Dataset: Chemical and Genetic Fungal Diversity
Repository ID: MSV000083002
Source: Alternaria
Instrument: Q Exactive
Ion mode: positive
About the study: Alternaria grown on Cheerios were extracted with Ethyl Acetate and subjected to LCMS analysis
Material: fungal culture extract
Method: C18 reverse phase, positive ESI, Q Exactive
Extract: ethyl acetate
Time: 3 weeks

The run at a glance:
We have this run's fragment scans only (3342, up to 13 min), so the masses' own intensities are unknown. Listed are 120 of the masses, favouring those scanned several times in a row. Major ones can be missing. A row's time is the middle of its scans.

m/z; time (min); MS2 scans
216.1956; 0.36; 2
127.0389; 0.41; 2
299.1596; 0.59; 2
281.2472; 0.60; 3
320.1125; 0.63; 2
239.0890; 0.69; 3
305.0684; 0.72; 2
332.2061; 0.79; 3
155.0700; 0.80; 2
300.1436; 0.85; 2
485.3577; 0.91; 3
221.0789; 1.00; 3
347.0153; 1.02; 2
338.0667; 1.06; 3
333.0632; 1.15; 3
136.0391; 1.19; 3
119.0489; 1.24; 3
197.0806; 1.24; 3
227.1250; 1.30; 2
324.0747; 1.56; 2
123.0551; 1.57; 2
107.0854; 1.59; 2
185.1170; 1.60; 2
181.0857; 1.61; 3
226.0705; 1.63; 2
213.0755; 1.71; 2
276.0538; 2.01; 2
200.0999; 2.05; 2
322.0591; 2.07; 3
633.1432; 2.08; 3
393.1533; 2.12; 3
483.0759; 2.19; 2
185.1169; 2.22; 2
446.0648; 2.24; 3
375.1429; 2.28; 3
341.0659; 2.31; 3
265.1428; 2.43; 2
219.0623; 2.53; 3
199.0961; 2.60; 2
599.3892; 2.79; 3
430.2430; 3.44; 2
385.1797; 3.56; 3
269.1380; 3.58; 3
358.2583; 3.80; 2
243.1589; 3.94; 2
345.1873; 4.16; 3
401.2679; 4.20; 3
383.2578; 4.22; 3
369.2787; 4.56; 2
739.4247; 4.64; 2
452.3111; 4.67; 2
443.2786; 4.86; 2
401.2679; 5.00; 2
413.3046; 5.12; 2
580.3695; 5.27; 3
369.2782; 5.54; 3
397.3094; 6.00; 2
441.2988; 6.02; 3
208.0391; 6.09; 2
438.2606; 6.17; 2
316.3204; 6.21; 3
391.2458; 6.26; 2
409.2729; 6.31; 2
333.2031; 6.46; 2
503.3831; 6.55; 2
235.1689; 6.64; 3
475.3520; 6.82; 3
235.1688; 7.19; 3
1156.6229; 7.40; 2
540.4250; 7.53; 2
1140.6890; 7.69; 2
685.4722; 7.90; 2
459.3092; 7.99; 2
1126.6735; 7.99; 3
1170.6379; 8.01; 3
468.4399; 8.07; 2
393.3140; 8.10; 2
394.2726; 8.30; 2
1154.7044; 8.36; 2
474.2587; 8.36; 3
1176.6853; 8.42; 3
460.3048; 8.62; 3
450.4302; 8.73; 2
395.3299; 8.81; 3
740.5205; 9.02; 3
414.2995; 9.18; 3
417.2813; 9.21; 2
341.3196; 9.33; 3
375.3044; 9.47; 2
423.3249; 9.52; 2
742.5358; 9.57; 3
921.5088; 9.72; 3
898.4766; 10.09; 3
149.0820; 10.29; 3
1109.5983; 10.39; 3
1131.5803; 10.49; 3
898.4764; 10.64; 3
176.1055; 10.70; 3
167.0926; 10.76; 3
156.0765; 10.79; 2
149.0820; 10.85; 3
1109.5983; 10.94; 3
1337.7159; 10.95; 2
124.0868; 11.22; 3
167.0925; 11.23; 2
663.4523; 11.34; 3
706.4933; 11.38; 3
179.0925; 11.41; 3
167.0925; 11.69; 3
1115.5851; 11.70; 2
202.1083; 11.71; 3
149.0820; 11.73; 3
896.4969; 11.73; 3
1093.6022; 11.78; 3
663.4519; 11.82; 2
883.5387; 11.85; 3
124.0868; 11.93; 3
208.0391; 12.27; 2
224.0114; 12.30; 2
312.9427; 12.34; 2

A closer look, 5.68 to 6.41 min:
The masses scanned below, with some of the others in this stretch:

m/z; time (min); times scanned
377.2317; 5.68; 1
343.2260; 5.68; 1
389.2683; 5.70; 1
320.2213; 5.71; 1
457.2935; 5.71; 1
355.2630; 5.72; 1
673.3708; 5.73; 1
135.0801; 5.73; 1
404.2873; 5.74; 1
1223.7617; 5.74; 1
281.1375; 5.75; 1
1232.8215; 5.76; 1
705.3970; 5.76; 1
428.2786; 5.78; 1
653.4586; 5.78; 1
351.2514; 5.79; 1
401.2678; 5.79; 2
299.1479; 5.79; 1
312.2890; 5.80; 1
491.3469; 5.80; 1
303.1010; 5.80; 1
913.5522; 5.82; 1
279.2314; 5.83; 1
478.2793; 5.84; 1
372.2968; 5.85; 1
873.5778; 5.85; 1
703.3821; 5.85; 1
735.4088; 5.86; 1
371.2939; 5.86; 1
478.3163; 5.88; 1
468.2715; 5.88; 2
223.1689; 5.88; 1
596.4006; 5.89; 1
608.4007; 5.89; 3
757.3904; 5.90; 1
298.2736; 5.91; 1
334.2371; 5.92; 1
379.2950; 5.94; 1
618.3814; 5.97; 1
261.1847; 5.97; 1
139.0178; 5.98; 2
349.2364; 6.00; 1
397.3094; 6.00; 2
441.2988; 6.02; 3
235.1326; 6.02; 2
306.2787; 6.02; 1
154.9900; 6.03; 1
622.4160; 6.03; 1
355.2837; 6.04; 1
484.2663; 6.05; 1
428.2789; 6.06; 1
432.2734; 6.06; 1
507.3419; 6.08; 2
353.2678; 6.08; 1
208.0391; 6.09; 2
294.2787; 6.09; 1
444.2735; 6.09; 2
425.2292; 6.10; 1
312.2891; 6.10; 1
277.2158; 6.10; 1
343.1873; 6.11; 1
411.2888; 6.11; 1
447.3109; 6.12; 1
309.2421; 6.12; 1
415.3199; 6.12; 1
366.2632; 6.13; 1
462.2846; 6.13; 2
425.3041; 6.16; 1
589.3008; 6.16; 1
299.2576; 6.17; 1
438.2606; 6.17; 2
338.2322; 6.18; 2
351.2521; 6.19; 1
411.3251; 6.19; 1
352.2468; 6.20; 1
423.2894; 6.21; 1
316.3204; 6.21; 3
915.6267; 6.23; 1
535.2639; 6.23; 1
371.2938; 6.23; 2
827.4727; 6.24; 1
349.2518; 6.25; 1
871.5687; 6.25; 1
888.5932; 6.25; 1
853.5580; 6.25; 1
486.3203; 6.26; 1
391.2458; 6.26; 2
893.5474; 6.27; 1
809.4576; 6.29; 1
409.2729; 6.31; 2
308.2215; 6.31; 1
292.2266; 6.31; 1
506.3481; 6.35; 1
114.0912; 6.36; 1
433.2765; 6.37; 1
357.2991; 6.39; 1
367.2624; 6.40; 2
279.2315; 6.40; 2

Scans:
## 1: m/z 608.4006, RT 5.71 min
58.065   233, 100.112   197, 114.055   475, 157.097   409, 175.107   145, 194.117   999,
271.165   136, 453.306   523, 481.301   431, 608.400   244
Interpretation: Composition C31H54N5O7+; not identified further. Class: Peptidomimetics.
Annotated peaks:
- 608.400 = C31H54N5O7+ (precursor)
- 481.301 = C24H41N4O6+
- 453.306 = C23H41N4O5+
- 271.165 = C13H23N2O4+
- 194.117 = C11H16NO2+
- 175.107 = C7H15N2O3+
- 157.097 = C7H13N2O2+
- 114.055 = C5H8NO2+
- 100.112 = C6H14N+
- 58.065 = C3H8N+

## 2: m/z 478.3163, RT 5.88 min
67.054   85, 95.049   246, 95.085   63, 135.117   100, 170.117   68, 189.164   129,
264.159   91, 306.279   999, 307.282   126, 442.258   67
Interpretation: Ion formula probably C27H44NO6+.
Annotated peaks:
- 306.279 = C20H36NO+
- 264.159 = C15H22NO3+
- 189.164 = C14H21+
- 170.117 = C9H16NO2+
- 135.117 = C10H15+
- 95.085 = C7H11+
- 95.049 = C6H7O+
- 67.054 = C5H7+

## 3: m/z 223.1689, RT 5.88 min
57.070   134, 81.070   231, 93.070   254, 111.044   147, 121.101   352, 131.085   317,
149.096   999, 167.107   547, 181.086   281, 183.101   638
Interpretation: Ion C14H23O2+, likely [M+H]+ of C14H22O2; structure open.
Annotated peaks:
- 167.107 = C10H15O2+ (loss of C4H8)
- 149.096 = C10H13O+ (loss of C4H10O)
- 121.101 = C9H13+
- 111.044 = C6H7O2+
- 93.070 = C7H9+
- 81.070 = C6H9+
- 57.070 = C4H9+

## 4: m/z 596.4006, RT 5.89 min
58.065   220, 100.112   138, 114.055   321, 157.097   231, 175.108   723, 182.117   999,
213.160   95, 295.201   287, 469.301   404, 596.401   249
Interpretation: Ion C30H54N5O7+, likely [M+H]+ of C30H53N5O7; structure open. Class: Peptidomimetics.
Annotated peaks:
- 596.401 = C30H54N5O7+ (precursor)
- 469.301 = C23H41N4O6+
- 295.201 = C16H27N2O3+
- 213.160 = C11H21N2O2+
- 182.117 = C10H16NO2+
- 175.108 = C7H15N2O3+
- 157.097 = C7H13N2O2+
- 114.055 = C5H8NO2+
- 100.112 = C6H14N+
- 58.065 = C3H8N+

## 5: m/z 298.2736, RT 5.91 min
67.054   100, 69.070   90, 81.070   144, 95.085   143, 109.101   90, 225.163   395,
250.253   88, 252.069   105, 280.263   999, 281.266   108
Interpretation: Composition C18H36NO2+; not identified further.
Annotated peaks:
- 280.263 = C18H34NO+ (loss of H2O)
- 250.253 = C17H32N+ (loss of CH4O2)
- 109.101 = C8H13+
- 95.085 = C7H11+
- 81.070 = C6H9+
- 69.070 = C5H9+
- 67.054 = C5H7+

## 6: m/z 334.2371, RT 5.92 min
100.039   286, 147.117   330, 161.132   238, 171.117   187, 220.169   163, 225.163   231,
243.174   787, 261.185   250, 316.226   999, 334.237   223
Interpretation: Composition C20H32NO3+; not identified further.
Annotated peaks:
- 334.237 = C20H32NO3+ (precursor)
- 316.226 = C20H30NO2+ (loss of H2O)
- 261.185 = C17H25O2+ (loss of C3H7NO)
- 243.174 = C17H23O+ (loss of C3H9NO2)
- 225.163 = C17H21+
- 220.169 = C14H22NO+
- 171.117 = C13H15+
- 161.132 = C12H17+
- 147.117 = C11H15+
- 100.039 = C4H6NO2+

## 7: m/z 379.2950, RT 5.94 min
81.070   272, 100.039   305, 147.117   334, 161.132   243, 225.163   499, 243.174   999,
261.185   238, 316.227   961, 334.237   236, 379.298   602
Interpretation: Neutral losses: C2H7N to 334.237. Fragments with one fitting formula: 161.132 C12H17+, 147.117 C11H15+, 100.039 C4H6NO2+, 81.070 C6H9+. Candidate ion formulas, none certain: C22H39N2O3+, score 0.23. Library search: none.

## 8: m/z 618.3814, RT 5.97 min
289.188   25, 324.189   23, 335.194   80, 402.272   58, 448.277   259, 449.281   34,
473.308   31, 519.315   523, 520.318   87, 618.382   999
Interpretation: Appears at about the same time as scan 4, and together they fit one molecule, C30H53N5O7, as [M+H]+ there and [M+Na]+ here. So this ion is probably C30H53N5NaO7+.
Structure candidates for C30H53N5O7 [M+Na]+, most likely first:
- Isariin B, CCCCCCC1CC(=O)NCC(=O)NC(C(C)C)C(=O)NC(CC(C)C)C(=O)NC(C)C(=O)NC(C(C)C)C(=O)O1 0.18
- CCCCC(C)C1CC(=O)NCC(=O)NC(C(C)C)C(=O)NC(CC(C)C)C(=O)NC(C)C(=O)NC(C(C)C)C(=O)O1 0.10
- something else 0.72
Annotated peaks:
- 618.382 = C30H53N5NaO7+ (precursor)
- 519.315 = C25H44N4NaO6+ (loss of C5H9NO)
- 473.308 = C24H42N4NaO4+
- 335.194 = C16H28N2NaO4+
- 324.189 = C14H27N3NaO4+
- 289.188 = C15H26N2NaO2+

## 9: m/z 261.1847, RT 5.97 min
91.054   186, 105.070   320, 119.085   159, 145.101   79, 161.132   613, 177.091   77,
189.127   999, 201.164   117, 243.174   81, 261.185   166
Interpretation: Composition C17H25O2+; not identified further. Class: Prenol lipids.
Annotated peaks:
- 261.185 = C17H25O2+ (precursor)
- 243.174 = C17H23O+ (loss of H2O)
- 201.164 = C15H21+ (loss of C2H4O2)
- 189.127 = C13H17O+ (loss of C4H8O)
- 177.091 = C11H13O2+ (loss of C6H12)
- 161.132 = C12H17+
- 145.101 = C11H13+
- 119.085 = C9H11+
- 105.070 = C8H9+
- 91.054 = C7H7+

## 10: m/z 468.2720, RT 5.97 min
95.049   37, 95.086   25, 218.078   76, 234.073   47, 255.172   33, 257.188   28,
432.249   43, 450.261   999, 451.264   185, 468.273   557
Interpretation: Ion C26H39NNaO5+, likely [M+Na]+ of C26H39NO5; structure open.
Annotated peaks:
- 468.273 = C26H39NNaO5+ (precursor)
- 450.261 = C26H37NNaO4+ (loss of H2O)
- 234.073 = C10H13NNaO4+
- 218.078 = C10H13NNaO3+

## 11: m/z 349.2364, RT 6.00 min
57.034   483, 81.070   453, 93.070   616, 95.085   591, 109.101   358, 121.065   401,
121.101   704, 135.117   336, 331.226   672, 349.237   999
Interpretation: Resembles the [M+H-2H2O]+ spectrum of FA 18:2;O3 (m/z 293.2111); the precursor differs by +C3H4O. That gives C21H33O4+. The link is tentative.
Annotated peaks:
- 349.237 = C21H33O4+ (precursor)
- 331.226 = C21H31O3+ (loss of H2O)
- 135.117 = C10H15+
- 121.101 = C9H13+
- 121.065 = C8H9O+
- 109.101 = C8H13+
- 95.085 = C7H11+
- 93.070 = C7H9+
- 81.070 = C6H9+

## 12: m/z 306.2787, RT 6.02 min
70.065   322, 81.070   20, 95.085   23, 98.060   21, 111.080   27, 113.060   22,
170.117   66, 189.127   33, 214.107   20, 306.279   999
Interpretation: Ion formula probably C20H36NO+. Possibly formed in the source.
Annotated peaks:
- 306.279 = C20H36NO+ (precursor)
- 111.080 = C7H11O+
- 98.060 = C5H8NO+
- 95.085 = C7H11+
- 81.070 = C6H9+
- 70.065 = C4H8N+

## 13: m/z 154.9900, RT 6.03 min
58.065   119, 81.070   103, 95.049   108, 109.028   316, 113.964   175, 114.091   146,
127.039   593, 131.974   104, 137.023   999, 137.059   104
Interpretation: Probably not a sample metabolite as such: iron adduct ion, FeC4H7N2O+. A better scan would help confirm this.

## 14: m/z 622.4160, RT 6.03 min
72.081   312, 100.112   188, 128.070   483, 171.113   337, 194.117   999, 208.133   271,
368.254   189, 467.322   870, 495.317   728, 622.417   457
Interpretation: Ion C32H56N5O7+, likely [M+H]+ of C32H55N5O7; structure open. Class: Peptidomimetics.
Annotated peaks:
- 622.417 = C32H56N5O7+ (precursor)
- 495.317 = C25H43N4O6+
- 467.322 = C24H43N4O5+
- 368.254 = C19H34N3O4+
- 208.133 = C12H18NO2+
- 194.117 = C11H16NO2+
- 171.113 = C8H15N2O2+
- 128.070 = C6H10NO2+
- 100.112 = C6H14N+
- 72.081 = C4H10N+

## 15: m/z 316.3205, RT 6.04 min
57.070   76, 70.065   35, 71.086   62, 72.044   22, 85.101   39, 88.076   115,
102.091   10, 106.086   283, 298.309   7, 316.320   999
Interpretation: Composition C19H42NO2+; not identified further.
Annotated peaks:
- 316.320 = C19H42NO2+ (precursor)
- 85.101 = C6H13+
- 71.086 = C5H11+
- 57.070 = C4H9+

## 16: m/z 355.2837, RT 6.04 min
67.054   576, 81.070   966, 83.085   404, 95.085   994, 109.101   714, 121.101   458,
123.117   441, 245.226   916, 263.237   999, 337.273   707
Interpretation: Composition C21H39O4+; not identified further.
Annotated peaks:
- 337.273 = C21H37O3+ (loss of H2O)
- 263.237 = C18H31O+ (loss of C3H8O3)
- 245.226 = C18H29+
- 123.117 = C9H15+
- 121.101 = C9H13+
- 109.101 = C8H13+
- 95.085 = C7H11+
- 83.085 = C6H11+
- 81.070 = C6H9+
- 67.054 = C5H7+

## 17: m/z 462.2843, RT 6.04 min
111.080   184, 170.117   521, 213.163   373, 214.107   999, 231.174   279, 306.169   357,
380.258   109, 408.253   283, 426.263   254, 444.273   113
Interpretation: Composition C26H40NO6+; not identified further.
Annotated peaks:
- 444.273 = C26H38NO5+ (loss of H2O)
- 426.263 = C26H36NO4+ (loss of 2 H2O)
- 408.253 = C26H34NO3+ (loss of 3 H2O)
- 380.258 = C25H34NO2+
- 306.169 = C17H24NO4+
- 231.174 = C16H23O+
- 214.107 = C10H16NO4+
- 213.163 = C16H21+
- 170.117 = C9H16NO2+
- 111.080 = C7H11O+

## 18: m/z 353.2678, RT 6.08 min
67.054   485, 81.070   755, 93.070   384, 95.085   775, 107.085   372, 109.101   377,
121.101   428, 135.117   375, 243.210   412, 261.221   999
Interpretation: Lipid MG 18:3 (C21H36O4, [M+H]+); chains and positions are not fixed.
Annotated peaks:
- 261.221 = C18H29O+ (loss of C3H8O3)
- 243.210 = C18H27+
- 135.117 = C10H15+
- 121.101 = C9H13+
- 109.101 = C8H13+
- 107.085 = C8H11+
- 95.085 = C7H11+
- 93.070 = C7H9+
- 81.070 = C6H9+
- 67.054 = C5H7+

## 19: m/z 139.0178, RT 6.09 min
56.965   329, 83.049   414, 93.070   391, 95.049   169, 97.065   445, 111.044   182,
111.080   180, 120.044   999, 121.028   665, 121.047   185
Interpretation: Probably not a sample metabolite as such: calcium adduct ion, CaC4H7N2O+. A better scan would help confirm this.

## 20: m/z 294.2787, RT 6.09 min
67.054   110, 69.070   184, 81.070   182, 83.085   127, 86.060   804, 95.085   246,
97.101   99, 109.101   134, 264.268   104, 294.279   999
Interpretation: Composition C19H36NO+; not identified further.
Annotated peaks:
- 294.279 = C19H36NO+ (precursor)
- 264.268 = C18H34N+ (loss of CH2O)
- 109.101 = C8H13+
- 97.101 = C7H13+
- 95.085 = C7H11+
- 86.060 = C4H8NO+
- 83.085 = C6H11+
- 81.070 = C6H9+
- 69.070 = C5H9+
- 67.054 = C5H7+

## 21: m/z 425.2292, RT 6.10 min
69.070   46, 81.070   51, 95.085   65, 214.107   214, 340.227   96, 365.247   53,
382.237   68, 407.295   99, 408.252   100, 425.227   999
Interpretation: Ion C24H34NaO5+, likely [M+Na]+ of C24H34O5; structure open. A better scan would help confirm this.
Structure candidates for C24H34O5 [M+Na]+, most likely first:
- Gamabufotalin, CC12CCC(O)CC1CCC1C2C(O)CC2(C)C(c3ccc(=O)oc3)CCC12O 0.14
- Telocinobufagin, CC12CCC(O)CC1(O)CCC1C2CCC2(C)C(c3ccc(=O)oc3)CCC12O 0.07
- something else 0.79
Annotated peaks:
- 425.227 = C24H34NaO5+ (precursor)
- 95.085 = C7H11+
- 81.070 = C6H9+
- 69.070 = C5H9+

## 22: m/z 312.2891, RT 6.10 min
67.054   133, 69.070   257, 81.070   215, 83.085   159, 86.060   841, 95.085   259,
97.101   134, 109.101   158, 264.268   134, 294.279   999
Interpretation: Tentatively the lipid SPB 19:2;O2 (C19H37NO2, [M+H]+).
Annotated peaks:
- 294.279 = C19H36NO+ (loss of H2O)
- 264.268 = C18H34N+ (loss of CH4O2)
- 109.101 = C8H13+
- 97.101 = C7H13+
- 95.085 = C7H11+
- 86.060 = C4H8NO+
- 83.085 = C6H11+
- 81.070 = C6H9+
- 69.070 = C5H9+
- 67.054 = C5H7+

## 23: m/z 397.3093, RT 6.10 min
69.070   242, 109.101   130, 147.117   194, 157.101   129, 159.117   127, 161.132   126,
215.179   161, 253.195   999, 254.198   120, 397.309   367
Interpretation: Composition C27H41O2+; not identified further.
Annotated peaks:
- 397.309 = C27H41O2+ (precursor)
- 253.195 = C19H25+
- 215.179 = C16H23+
- 161.132 = C12H17+
- 159.117 = C12H15+
- 157.101 = C12H13+
- 147.117 = C11H15+
- 109.101 = C8H13+
- 69.070 = C5H9+

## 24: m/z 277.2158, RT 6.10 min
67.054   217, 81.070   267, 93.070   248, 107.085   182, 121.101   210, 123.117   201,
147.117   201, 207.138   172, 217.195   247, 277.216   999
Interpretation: Composition C18H29O2+; not identified further. Class: Fatty Acyls. Possibly formed in the source.
Annotated peaks:
- 277.216 = C18H29O2+ (precursor)
- 217.195 = C16H25+ (loss of C2H4O2)
- 207.138 = C13H19O2+ (loss of C5H10)
- 147.117 = C11H15+
- 123.117 = C9H15+
- 121.101 = C9H13+
- 107.085 = C8H11+
- 93.070 = C7H9+
- 81.070 = C6H9+
- 67.054 = C5H7+

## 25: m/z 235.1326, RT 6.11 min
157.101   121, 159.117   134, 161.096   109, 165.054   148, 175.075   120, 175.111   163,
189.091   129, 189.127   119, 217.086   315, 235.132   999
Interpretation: Composition C14H19O3+; not identified further.
Annotated peaks:
- 235.132 = C14H19O3+ (precursor)
- 189.127 = C13H17O+ (loss of CH2O2)
- 189.091 = C12H13O2+ (loss of C2H6O)
- 175.111 = C12H15O+ (loss of C2H4O2)
- 175.075 = C11H11O2+ (loss of C3H8O)
- 165.054 = C9H9O3+ (loss of C5H10)
- 161.096 = C11H13O+ (loss of C3H6O2)
- 159.117 = C12H15+ (loss of C2H4O3)
- 157.101 = C12H13+ (loss of C2H6O3)

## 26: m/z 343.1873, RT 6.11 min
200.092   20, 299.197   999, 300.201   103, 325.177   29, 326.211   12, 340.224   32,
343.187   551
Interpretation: Ion C19H28NaO4+, likely [M+Na]+ of C19H28O4; structure open.
Annotated peaks:
- 343.187 = C19H28NaO4+ (precursor)
- 299.197 = C18H28NaO2+ (loss of CO2)

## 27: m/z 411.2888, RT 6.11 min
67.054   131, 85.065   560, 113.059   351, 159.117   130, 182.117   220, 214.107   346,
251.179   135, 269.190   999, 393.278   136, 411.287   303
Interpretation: Composition C27H39O3+; not identified further. Class: Steroids and steroid derivatives.
Annotated peaks:
- 411.287 = C27H39O3+ (precursor)
- 393.278 = C27H37O2+ (loss of H2O)
- 269.190 = C19H25O+
- 251.179 = C19H23+
- 159.117 = C12H15+
- 113.059 = C6H9O2+
- 85.065 = C5H9O+
- 67.054 = C5H7+

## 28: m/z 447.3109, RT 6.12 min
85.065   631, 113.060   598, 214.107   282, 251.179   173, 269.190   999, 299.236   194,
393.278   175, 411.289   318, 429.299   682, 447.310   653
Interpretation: Composition C27H43O5+; not identified further. Class: Steroids and steroid derivatives.
Annotated peaks:
- 447.310 = C27H43O5+ (precursor)
- 429.299 = C27H41O4+ (loss of H2O)
- 411.289 = C27H39O3+ (loss of 2 H2O)
- 393.278 = C27H37O2+ (loss of 3 H2O)
- 299.236 = C21H31O+
- 269.190 = C19H25O+
- 113.060 = C6H9O2+
- 85.065 = C5H9O+

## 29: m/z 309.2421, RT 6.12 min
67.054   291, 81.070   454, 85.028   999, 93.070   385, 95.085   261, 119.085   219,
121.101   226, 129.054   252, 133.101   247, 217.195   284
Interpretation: Composition C19H33O3+; not identified further.
Annotated peaks:
- 217.195 = C16H25+ (loss of C3H8O3)
- 133.101 = C10H13+
- 129.054 = C6H9O3+
- 121.101 = C9H13+
- 119.085 = C9H11+
- 95.085 = C7H11+
- 93.070 = C7H9+
- 85.028 = C4H5O2+
- 81.070 = C6H9+
- 67.054 = C5H7+

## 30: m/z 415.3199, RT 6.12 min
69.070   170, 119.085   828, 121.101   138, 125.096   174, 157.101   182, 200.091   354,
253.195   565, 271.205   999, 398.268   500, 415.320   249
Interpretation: Likely diosgenin, CC1CCC2(OC1)OC1CC3C4CC=C5CC(O)CCC5(C)C4CCC3(C)C1C2C or a close isomer (C27H42O3, [M+H]+).
Structure candidates for C27H42O3 [M+H]+, most likely first:
- diosgenin, CC1CCC2(OC1)OC1CC3C4CC=C5CC(O)CCC5(C)C4CCC3(C)C1C2C 0.22
- CC1CCC2(OC1)OC1CC3C4CC(O)C5CC=CCC5(C)C4CCC3(C)C1C2C 0.07
- Pseudodiosgenin, CC1=C(CCC(C)CO)OC2CC3C4CC=C5CC(O)CCC5(C)C4CCC3(C)C12 0.04
- something else 0.67
Annotated peaks:
- 415.320 = C27H43O3+ (precursor)
- 271.205 = C19H27O+
- 253.195 = C19H25+
- 157.101 = C12H13+
- 125.096 = C8H13O+
- 121.101 = C9H13+
- 119.085 = C9H11+
- 69.070 = C5H9+

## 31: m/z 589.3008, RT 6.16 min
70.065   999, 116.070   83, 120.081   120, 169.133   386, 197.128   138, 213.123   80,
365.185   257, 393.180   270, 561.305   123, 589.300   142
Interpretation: Ion C33H41N4O6+, likely [M+H]+ of C33H40N4O6; structure open. Class: Peptidomimetics.
Structure candidates for C33H40N4O6 [M+H]+, most likely first:
- CC(C)C1NC(=O)C2CCCN2C(=O)C(Cc2ccccc2)NC(=O)C(Cc2ccccc2)OC(=O)C2CCCN2C1=O (in silico) 0.21
- something else 0.79
Annotated peaks:
- 589.300 = C33H41N4O6+ (precursor)
- 561.305 = C32H41N4O5+ (loss of CO)
- 393.180 = C23H25N2O4+
- 365.185 = C22H25N2O3+
- 213.123 = C10H17N2O3+
- 197.128 = C10H17N2O2+
- 169.133 = C9H17N2O+
- 120.081 = C8H10N+
- 116.070 = C5H10NO2+
- 70.065 = C4H8N+

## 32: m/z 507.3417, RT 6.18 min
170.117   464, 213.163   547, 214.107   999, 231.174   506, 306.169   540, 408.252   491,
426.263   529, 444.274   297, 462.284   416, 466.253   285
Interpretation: Neutral losses: C2H7N to 462.284. Candidate ion formulas, none certain: C28H47N2O6+, score 0.72. Under C28H47N2O6+: peaks explained: 462.284 C26H40NO6+, 444.274 C26H38NO5+, 426.263 C26H36NO4+, 408.252 C26H34NO3+, 306.169 C17H24NO4+, 231.174 C16H23O+, 214.107 C10H16NO4+, 213.163 C16H21+, 170.117 C9H16NO2+. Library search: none.

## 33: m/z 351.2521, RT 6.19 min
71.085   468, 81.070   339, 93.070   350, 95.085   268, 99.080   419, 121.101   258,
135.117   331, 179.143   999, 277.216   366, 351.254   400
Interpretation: Composition C21H35O4+; not identified further.
Annotated peaks:
- 351.254 = C21H35O4+ (precursor)
- 277.216 = C18H29O2+ (loss of C3H6O2)
- 179.143 = C12H19O+
- 135.117 = C10H15+
- 121.101 = C9H13+
- 99.080 = C6H11O+
- 95.085 = C7H11+
- 93.070 = C7H9+
- 81.070 = C6H9+
- 71.085 = C5H11+

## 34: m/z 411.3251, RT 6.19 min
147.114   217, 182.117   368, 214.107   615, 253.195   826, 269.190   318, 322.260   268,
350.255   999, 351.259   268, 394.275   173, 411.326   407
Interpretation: Composition C28H43O2+; not identified further. A better scan would help confirm this. Much of the strong signal is not assigned to this ion.

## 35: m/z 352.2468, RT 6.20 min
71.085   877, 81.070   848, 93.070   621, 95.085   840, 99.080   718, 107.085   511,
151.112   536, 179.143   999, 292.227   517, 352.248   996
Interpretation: Composition C20H34NO4+; not identified further.
Annotated peaks:
- 352.248 = C20H34NO4+ (precursor)
- 292.227 = C18H30NO2+ (loss of C2H4O2)
- 179.143 = C12H19O+
- 151.112 = C10H15O+
- 107.085 = C8H11+
- 99.080 = C6H11O+
- 95.085 = C7H11+
- 93.070 = C7H9+
- 81.070 = C6H9+
- 71.085 = C5H11+

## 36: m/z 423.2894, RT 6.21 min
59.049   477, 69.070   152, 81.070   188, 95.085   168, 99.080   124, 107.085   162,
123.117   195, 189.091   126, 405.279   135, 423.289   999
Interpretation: Ion formula probably C28H39O3+.
Annotated peaks:
- 423.289 = C28H39O3+ (precursor)
- 405.279 = C28H37O2+ (loss of H2O)
- 189.091 = C12H13O2+
- 123.117 = C9H15+
- 107.085 = C8H11+
- 99.080 = C6H11O+
- 95.085 = C7H11+
- 81.070 = C6H9+
- 69.070 = C5H9+
- 59.049 = C3H7O+

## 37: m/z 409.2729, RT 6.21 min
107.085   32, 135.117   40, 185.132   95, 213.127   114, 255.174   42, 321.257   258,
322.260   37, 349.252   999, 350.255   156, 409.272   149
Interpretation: Composition C27H37O3+; not identified further.
Annotated peaks:
- 409.272 = C27H37O3+ (precursor)
- 349.252 = C25H33O+ (loss of C2H4O2)
- 321.257 = C24H33+ (loss of C3H4O3)
- 255.174 = C18H23O+
- 213.127 = C15H17O+
- 185.132 = C14H17+
- 135.117 = C10H15+

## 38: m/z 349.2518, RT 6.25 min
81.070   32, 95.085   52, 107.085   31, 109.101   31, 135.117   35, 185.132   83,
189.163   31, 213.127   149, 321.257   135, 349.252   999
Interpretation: Composition C25H33O+; not identified further.
Annotated peaks:
- 349.252 = C25H33O+ (precursor)
- 321.257 = C24H33+ (loss of CO)
- 213.127 = C15H17O+
- 189.163 = C14H21+
- 185.132 = C14H17+
- 135.117 = C10H15+
- 109.101 = C8H13+
- 107.085 = C8H11+
- 95.085 = C7H11+
- 81.070 = C6H9+

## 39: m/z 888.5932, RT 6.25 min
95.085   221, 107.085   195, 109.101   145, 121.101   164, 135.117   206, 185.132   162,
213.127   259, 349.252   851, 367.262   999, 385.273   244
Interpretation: Fragments with one fitting formula: 135.117 C10H15+, 121.101 C9H13+, 109.101 C8H13+, 107.085 C8H11+, 95.085 C7H11+. No confident formula. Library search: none.

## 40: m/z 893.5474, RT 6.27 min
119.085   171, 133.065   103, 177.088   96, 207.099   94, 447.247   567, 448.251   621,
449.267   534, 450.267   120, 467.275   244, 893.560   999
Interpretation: Fragments with one fitting formula: 119.085 C9H11+. No confident formula. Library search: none.

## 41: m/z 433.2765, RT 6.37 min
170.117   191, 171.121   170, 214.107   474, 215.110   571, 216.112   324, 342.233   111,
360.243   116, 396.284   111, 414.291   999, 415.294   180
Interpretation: Fragments with one fitting formula: 170.117 C9H16NO2+. No confident formula. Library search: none.

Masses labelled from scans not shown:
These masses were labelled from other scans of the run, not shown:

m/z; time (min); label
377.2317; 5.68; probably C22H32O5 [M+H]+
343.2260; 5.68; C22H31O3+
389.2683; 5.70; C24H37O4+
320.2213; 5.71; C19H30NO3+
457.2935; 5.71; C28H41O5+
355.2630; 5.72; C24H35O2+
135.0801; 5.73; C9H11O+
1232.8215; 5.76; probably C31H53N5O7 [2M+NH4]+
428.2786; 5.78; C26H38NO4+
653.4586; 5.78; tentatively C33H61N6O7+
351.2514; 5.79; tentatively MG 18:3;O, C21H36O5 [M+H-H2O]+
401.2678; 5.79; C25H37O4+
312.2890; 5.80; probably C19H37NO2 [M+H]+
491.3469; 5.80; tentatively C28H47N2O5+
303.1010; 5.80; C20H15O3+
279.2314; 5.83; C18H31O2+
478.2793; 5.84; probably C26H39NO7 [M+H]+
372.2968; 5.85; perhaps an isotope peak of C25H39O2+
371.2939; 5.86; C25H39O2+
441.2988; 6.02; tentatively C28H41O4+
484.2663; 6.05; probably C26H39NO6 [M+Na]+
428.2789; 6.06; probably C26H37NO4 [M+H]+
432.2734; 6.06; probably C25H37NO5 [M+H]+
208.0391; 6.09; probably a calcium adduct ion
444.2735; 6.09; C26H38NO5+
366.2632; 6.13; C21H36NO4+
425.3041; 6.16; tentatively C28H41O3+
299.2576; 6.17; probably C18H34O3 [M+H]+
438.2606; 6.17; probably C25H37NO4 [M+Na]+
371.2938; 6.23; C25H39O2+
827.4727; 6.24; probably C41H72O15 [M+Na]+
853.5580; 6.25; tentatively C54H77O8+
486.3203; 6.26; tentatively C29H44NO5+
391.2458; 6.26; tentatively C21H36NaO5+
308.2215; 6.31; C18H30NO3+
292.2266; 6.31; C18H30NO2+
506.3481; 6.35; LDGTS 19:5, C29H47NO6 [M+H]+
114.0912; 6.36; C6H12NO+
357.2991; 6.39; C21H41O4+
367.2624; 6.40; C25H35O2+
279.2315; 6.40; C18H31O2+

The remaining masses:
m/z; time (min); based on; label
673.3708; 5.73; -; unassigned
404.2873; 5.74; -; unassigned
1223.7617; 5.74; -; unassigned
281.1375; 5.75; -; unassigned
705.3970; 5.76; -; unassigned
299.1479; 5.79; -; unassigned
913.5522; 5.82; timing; probably [2M+Na]+ of the molecule that gives 468.2715 (C26H39NO5)
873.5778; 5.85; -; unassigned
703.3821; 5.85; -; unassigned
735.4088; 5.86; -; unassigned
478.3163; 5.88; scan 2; tentatively C27H44NO6+
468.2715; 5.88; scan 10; probably C26H39NO5 [M+Na]+
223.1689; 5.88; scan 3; probably C14H22O2 [M+H]+
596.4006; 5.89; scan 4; probably C30H53N5O7 [M+H]+
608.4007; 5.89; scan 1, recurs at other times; C31H54N5O7+ (perhaps background, or a peak's tail)
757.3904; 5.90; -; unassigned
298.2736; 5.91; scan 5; C18H36NO2+
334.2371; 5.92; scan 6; C20H32NO3+
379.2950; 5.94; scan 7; unassigned
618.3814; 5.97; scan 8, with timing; probably [M+Na]+ of the molecule that gives 596.4006 (C30H53N5O7)
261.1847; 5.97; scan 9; C17H25O2+
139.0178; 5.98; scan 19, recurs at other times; probably a calcium adduct ion (perhaps background, or a peak's tail)
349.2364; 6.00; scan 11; C21H33O4+
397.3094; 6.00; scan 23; C27H41O2+
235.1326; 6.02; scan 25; C14H19O3+
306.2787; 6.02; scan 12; tentatively C20H36NO+
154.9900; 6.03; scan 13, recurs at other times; probably an iron adduct ion (perhaps background, or a peak's tail)
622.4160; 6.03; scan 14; probably C32H55N5O7 [M+H]+
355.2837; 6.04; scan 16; C21H39O4+
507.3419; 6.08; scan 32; unassigned
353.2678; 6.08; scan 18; MG 18:3, C21H36O4 [M+H]+
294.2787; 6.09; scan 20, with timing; probably [M+H-H2O]+ of the molecule that gives 312.2891 (tentatively SPB 19:2;O2)
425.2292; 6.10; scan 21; probably C24H34O5 [M+Na]+
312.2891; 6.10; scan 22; tentatively SPB 19:2;O2, C19H37NO2 [M+H]+
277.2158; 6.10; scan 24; C18H29O2+
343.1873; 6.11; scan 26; probably C19H28O4 [M+Na]+
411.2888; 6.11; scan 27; C27H39O3+
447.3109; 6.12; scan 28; C27H43O5+
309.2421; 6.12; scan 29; C19H33O3+
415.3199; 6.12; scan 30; likely diosgenin or an isomer, C27H42O3 [M+H]+
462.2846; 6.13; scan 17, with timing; probably [M+H]+ of the molecule that gives 484.2663 (C26H39NO6)
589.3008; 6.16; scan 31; probably C33H40N4O6 [M+H]+
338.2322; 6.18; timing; probably [M+NH4]+ of the molecule that gives 343.1873 (C19H28O4)
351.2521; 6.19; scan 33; C21H35O4+
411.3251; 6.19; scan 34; probably C28H43O2+ (the spectrum may be mixed)
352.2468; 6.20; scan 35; C20H34NO4+
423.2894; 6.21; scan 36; tentatively C28H39O3+
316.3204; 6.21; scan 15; C19H42NO2+
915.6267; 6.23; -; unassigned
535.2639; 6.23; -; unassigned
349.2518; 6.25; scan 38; C25H33O+
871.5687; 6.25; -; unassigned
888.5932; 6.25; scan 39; unassigned
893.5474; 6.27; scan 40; unassigned
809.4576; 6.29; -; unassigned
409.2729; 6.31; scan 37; C27H37O3+
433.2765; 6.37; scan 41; unassigned

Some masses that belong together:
- At 5.88 min, 2 masses probably come from one molecule, C26H39NO5: 468.2715 [M+Na]+ and 913.5522 [2M+Na]+.
- At 5.89 min, 2 masses probably come from one molecule, C30H53N5O7: 596.4006 [M+H]+ and 618.3814 [M+Na]+.
- At 6.05 min, 2 masses probably come from one molecule, C26H39NO6: 484.2663 [M+Na]+ and 462.2846 [M+H]+.
- At 6.10 min, 2 masses probably come from one molecule, tentatively SPB 19:2;O2 (C19H37NO2): 312.2891 [M+H]+ and 294.2787 [M+H-H2O]+.
- At 6.11 min, 2 masses probably come from one molecule, C19H28O4: 343.1873 [M+Na]+ and 338.2322 [M+NH4]+.